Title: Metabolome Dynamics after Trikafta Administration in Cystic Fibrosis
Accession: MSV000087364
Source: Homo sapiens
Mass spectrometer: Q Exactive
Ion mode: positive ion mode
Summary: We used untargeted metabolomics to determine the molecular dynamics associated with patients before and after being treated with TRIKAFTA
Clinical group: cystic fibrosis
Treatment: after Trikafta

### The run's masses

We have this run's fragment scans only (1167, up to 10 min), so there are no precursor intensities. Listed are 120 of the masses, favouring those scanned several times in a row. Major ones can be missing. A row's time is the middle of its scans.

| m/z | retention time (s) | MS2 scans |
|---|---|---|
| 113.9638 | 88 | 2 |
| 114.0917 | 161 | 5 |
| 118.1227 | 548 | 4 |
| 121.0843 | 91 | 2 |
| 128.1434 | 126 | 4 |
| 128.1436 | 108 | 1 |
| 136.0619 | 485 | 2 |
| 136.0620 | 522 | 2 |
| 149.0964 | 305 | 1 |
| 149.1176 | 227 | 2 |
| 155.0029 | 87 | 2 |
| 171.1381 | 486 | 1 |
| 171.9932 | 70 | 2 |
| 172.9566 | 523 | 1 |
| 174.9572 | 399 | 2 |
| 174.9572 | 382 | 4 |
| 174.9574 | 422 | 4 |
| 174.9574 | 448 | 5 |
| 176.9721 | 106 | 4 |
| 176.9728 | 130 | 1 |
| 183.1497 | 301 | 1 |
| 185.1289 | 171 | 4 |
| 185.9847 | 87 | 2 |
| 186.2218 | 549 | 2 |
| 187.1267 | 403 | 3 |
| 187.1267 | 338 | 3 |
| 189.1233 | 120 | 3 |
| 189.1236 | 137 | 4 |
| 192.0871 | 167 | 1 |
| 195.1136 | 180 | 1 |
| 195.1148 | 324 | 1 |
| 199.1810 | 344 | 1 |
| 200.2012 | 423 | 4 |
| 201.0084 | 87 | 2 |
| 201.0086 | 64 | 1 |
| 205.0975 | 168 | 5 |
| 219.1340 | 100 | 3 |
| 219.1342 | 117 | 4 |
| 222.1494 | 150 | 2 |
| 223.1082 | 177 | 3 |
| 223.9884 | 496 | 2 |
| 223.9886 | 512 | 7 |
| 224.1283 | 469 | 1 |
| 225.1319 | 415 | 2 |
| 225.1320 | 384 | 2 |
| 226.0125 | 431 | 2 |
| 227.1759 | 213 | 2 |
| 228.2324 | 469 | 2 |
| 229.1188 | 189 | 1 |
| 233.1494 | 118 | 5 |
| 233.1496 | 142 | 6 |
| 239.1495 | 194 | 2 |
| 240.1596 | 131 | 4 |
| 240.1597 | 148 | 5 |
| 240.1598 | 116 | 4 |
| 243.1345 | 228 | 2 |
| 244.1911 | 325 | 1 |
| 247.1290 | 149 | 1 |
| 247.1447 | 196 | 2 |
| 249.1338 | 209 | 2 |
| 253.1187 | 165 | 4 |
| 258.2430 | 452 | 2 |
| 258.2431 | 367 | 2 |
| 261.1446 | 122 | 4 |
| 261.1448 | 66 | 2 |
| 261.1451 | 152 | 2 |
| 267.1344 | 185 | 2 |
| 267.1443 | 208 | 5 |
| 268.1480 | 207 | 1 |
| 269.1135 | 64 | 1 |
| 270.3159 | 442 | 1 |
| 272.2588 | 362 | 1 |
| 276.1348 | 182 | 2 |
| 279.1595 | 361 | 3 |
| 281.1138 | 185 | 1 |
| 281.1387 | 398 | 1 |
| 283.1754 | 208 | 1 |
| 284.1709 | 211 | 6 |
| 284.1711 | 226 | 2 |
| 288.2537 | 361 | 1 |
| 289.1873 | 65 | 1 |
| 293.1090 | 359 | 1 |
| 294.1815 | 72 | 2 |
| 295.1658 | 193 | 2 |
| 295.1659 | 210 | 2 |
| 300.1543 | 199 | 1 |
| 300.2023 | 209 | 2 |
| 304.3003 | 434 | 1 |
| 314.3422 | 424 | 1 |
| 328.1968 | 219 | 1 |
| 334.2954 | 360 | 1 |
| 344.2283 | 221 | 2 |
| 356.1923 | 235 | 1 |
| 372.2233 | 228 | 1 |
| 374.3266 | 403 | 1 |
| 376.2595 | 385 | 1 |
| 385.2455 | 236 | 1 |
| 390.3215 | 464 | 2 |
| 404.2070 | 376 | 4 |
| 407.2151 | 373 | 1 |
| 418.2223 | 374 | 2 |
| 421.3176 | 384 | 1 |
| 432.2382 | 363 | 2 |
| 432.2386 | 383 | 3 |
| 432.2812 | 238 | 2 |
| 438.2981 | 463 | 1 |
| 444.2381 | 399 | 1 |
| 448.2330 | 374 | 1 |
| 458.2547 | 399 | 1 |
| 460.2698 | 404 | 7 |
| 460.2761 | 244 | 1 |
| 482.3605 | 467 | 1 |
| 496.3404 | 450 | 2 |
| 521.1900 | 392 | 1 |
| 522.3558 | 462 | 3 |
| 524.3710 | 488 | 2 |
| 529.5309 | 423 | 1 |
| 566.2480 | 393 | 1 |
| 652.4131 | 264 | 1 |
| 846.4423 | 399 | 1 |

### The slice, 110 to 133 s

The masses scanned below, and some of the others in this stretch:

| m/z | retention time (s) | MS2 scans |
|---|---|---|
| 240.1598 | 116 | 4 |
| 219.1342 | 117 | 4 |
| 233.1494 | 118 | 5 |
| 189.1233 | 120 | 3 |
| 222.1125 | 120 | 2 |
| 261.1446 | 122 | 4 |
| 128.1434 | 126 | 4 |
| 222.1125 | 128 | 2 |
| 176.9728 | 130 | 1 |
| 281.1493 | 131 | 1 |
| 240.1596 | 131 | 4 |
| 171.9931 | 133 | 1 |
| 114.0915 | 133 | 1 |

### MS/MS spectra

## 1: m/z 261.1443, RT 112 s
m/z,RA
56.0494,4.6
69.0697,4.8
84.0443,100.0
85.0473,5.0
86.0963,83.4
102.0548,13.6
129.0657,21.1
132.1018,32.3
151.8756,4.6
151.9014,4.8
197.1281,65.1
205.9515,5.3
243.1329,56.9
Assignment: C11H21N2O5+; most likely C11H20N2O5 as [M+H]+. No structure assigned. Confidence 0.98. Likely class: Carboxylic acids and derivatives.
Annotated peaks: 197.1281 C10H17N2O2+ (CH2O2 + H2O lost); 132.1018 C6H14NO2+ (C5H7NO3 lost); 129.0657 C5H9N2O2+ (C6H12O3 lost); 102.0548 C4H8NO2+ (C7H13NO3 lost); 86.0963 C5H12N+ (C6H9NO5 lost); 84.0443 C4H6NO+ (C7H15NO4 lost); 69.0697 C5H9+ (C6H12N2O5 lost); 56.0494 C3H6N+
Structure candidates for C11H20N2O5 [M+H]+, most likely first: glutamylisoleucine, CCC(C)C(NC(=O)C(N)CCC(=O)O)C(=O)O 43%; Glu-Leu, CC(C)CC(NC(=O)C(N)CCC(=O)O)C(=O)O 3%; gamma-Glu-Ile, CCC(C)C(NC(=O)CCC(N)C(=O)O)C(=O)O 3%; none of these 51%

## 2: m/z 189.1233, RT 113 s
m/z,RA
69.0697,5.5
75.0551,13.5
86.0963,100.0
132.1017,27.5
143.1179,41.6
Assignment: C8H17N2O3+; most likely C8H16N2O3 as [M+H]+. No structure assigned. Confidence 0.98. Likely class: Carboxylic acids and derivatives.
Annotated peaks: 143.1179 C7H15N2O+ (CH2O2 lost); 132.1017 C6H14NO2+ (C2H3NO lost); 86.0963 C5H12N+ (C3H5NO3 lost); 75.0551 C2H7N2O+ (C6H10O2 lost); 69.0697 C5H9+ (C3H8N2O3 lost)
Structure candidates for C8H16N2O3 [M+H]+, most likely first: Gly-Ile, CCC(C)C(NC(=O)CN)C(=O)O 16%; Gly-Leu, CC(C)CC(NC(=O)CN)C(=O)O 12%; none of these 72%

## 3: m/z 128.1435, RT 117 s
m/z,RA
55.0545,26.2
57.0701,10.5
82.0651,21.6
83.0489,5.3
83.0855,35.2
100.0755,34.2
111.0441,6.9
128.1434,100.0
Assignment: The ion is C8H18N+. Confidence 1.00. Likely class: Organonitrogen compounds.
Annotated peaks: 128.1434 C8H18N+ precursor; 83.0855 C6H11+ (C2H7N lost); 57.0701 C4H9+ (C4H9N lost); 55.0545 C4H7+ (C4H11N lost)

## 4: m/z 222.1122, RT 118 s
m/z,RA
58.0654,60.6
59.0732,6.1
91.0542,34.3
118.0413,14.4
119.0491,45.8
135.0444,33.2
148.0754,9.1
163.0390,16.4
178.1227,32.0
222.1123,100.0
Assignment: The ion is C12H16NO3+. Confidence 1.00.
Annotated peaks: 222.1123 C12H16NO3+ precursor; 178.1227 C11H16NO+ (CO2 lost); 163.0390 C9H7O3+ (C3H9N lost); 148.0754 C9H10NO+ (C3H6O2 lost); 135.0444 C8H7O2+ (C4H9NO lost); 119.0491 C8H7O+ (C4H9NO2 lost); 118.0413 C8H6O+•; 91.0542 C7H7+ (C5H9NO3 lost); 58.0654 C3H8N+ (C9H8O3 lost)

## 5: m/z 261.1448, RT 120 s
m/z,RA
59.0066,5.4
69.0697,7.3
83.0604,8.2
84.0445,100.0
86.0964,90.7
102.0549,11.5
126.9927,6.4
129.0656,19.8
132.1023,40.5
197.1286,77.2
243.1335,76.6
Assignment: C11H21N2O5+; most likely C11H20N2O5 as [M+H]+. No structure assigned. Confidence 0.99. Likely class: Carboxylic acids and derivatives.
Annotated peaks: 243.1335 C11H19N2O4+ (H2O lost); 197.1286 C10H17N2O2+ (CH2O2 + H2O lost); 132.1023 C6H14NO2+ (C5H7NO3 lost); 129.0656 C5H9N2O2+ (C6H12O3 lost); 102.0549 C4H8NO2+ (C7H13NO3 lost); 86.0964 C5H12N+ (C6H9NO5 lost); 84.0445 C4H6NO+ (C7H15NO4 lost); 83.0604 C4H7N2+ (C7H14O5 lost); 69.0697 C5H9+ (C6H12N2O5 lost)
Structure candidates for C11H20N2O5 [M+H]+, most likely first: glutamylisoleucine, CCC(C)C(NC(=O)C(N)CCC(=O)O)C(=O)O 43%; Glu-Leu, CC(C)CC(NC(=O)C(N)CCC(=O)O)C(=O)O 3%; gamma-Glu-Ile, CCC(C)C(NC(=O)CCC(N)C(=O)O)C(=O)O 3%; none of these 51%

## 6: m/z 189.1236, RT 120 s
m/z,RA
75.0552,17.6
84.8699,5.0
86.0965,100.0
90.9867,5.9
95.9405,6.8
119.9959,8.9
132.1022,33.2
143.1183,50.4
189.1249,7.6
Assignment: C8H17N2O3+; most likely C8H16N2O3 as [M+H]+. No structure assigned. Confidence 0.96. Likely class: Carboxylic acids and derivatives.
Annotated peaks: 189.1249 C8H17N2O3+ precursor; 143.1183 C7H15N2O+ (CH2O2 lost); 132.1022 C6H14NO2+ (C2H3NO lost); 86.0965 C5H12N+ (C3H5NO3 lost); 75.0552 C2H7N2O+ (C6H10O2 lost)
Structure candidates for C8H16N2O3 [M+H]+, most likely first: Gly-Ile, CCC(C)C(NC(=O)CN)C(=O)O 15%; Gly-Leu, CC(C)CC(NC(=O)CN)C(=O)O 12%; none of these 73%

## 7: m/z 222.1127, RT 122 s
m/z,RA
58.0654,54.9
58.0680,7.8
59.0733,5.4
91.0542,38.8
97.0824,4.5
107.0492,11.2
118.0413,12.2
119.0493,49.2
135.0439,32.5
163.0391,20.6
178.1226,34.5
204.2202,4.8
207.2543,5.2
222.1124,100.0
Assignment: The ion is C12H16NO3+. Confidence 1.00.
Annotated peaks: 222.1124 C12H16NO3+ precursor; 178.1226 C11H16NO+ (CO2 lost); 163.0391 C9H7O3+ (C3H9N lost); 135.0439 C8H7O2+ (C4H9NO lost); 119.0493 C8H7O+ (C4H9NO2 lost); 118.0413 C8H6O+•; 107.0492 C7H7O+ (C5H9NO2 lost); 91.0542 C7H7+ (C5H9NO3 lost); 58.0654 C3H8N+ (C9H8O3 lost)

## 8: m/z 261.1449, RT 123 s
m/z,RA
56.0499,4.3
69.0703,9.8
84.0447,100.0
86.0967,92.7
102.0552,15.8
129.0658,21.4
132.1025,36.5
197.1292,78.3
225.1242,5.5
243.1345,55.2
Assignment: C11H21N2O5+; most likely C11H20N2O5 as [M+H]+. No structure assigned. Confidence 0.99. Likely class: Carboxylic acids and derivatives.
Annotated peaks: 243.1345 C11H19N2O4+ (H2O lost); 225.1242 C11H17N2O3+ (2 H2O lost); 197.1292 C10H17N2O2+ (CH2O2 + H2O lost); 132.1025 C6H14NO2+ (C5H7NO3 lost); 129.0658 C5H9N2O2+ (C6H12O3 lost); 102.0552 C4H8NO2+ (C7H13NO3 lost); 86.0967 C5H12N+ (C6H9NO5 lost); 84.0447 C4H6NO+ (C7H15NO4 lost); 69.0703 C5H9+ (C6H12N2O5 lost); 56.0499 C3H6N+
Structure candidates for C11H20N2O5 [M+H]+, most likely first: glutamylisoleucine, CCC(C)C(NC(=O)C(N)CCC(=O)O)C(=O)O 43%; Glu-Leu, CC(C)CC(NC(=O)C(N)CCC(=O)O)C(=O)O 3%; gamma-Glu-Ile, CCC(C)C(NC(=O)CCC(N)C(=O)O)C(=O)O 3%; none of these 51%

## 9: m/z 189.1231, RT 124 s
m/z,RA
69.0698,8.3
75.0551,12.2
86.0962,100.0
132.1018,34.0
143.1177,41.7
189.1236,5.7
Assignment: C8H17N2O3+; most likely C8H16N2O3 as [M+H]+. No structure assigned. Confidence 0.98. Likely class: Carboxylic acids and derivatives.
Annotated peaks: 189.1236 C8H17N2O3+ precursor; 143.1177 C7H15N2O+ (CH2O2 lost); 132.1018 C6H14NO2+ (C2H3NO lost); 86.0962 C5H12N+ (C3H5NO3 lost); 75.0551 C2H7N2O+ (C6H10O2 lost); 69.0698 C5H9+ (C3H8N2O3 lost)
Structure candidates for C8H16N2O3 [M+H]+, most likely first: Gly-Ile, CCC(C)C(NC(=O)CN)C(=O)O 16%; Gly-Leu, CC(C)CC(NC(=O)CN)C(=O)O 12%; none of these 72%

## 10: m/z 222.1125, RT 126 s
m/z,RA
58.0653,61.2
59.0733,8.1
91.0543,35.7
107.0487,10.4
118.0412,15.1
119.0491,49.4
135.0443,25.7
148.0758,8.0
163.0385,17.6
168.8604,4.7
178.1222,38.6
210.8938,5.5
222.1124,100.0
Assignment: The ion is C12H16NO3+. Confidence 1.00.
Annotated peaks: 222.1124 C12H16NO3+ precursor; 178.1222 C11H16NO+ (CO2 lost); 163.0385 C9H7O3+ (C3H9N lost); 148.0758 C9H10NO+ (C3H6O2 lost); 135.0443 C8H7O2+ (C4H9NO lost); 119.0491 C8H7O+ (C4H9NO2 lost); 118.0412 C8H6O+•; 107.0487 C7H7O+ (C5H9NO2 lost); 91.0543 C7H7+ (C5H9NO3 lost); 58.0653 C3H8N+ (C9H8O3 lost)

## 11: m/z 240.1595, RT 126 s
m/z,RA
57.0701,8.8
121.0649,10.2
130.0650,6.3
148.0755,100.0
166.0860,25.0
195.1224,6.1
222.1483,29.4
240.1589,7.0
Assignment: Neutral formula C13H21NO3 ([M+H]+); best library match Salbutamol, SMILES c1(CO)cc(C(O)CNC(C)(C)C)ccc1O. (Benzenoids > Benzene and substituted derivatives).
Annotated peaks: 240.1589 C13H22NO3+ precursor; 222.1483 C13H20NO2+ (H2O lost); 166.0860 C9H12NO2+ (C4H10O lost); 130.0650 C9H8N+; 121.0649 C8H9O+ (C5H13NO2 lost); 57.0701 C4H9+ from *C(C)(C)C

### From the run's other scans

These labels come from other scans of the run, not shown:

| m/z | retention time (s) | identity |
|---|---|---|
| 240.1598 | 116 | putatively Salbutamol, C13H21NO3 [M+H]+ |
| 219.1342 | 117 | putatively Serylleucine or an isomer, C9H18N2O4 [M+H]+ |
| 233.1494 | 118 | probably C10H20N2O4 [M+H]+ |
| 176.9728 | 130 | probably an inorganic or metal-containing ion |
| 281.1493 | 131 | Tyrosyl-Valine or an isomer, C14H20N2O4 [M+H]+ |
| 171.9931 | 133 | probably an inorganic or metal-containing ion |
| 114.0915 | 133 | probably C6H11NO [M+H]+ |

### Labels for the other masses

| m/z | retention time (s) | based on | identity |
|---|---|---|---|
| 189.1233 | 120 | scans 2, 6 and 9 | probably C8H16N2O3 [M+H]+ |
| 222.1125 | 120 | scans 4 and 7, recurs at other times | C12H16NO3+ (perhaps background, or a peak's tail) |
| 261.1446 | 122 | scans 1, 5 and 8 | probably C11H20N2O5 [M+H]+ |
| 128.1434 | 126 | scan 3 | C8H18N+ |
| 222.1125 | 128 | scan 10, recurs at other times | C12H16NO3+ (perhaps background, or a peak's tail) |
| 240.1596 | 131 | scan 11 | putatively Salbutamol, C13H21NO3 [M+H]+ |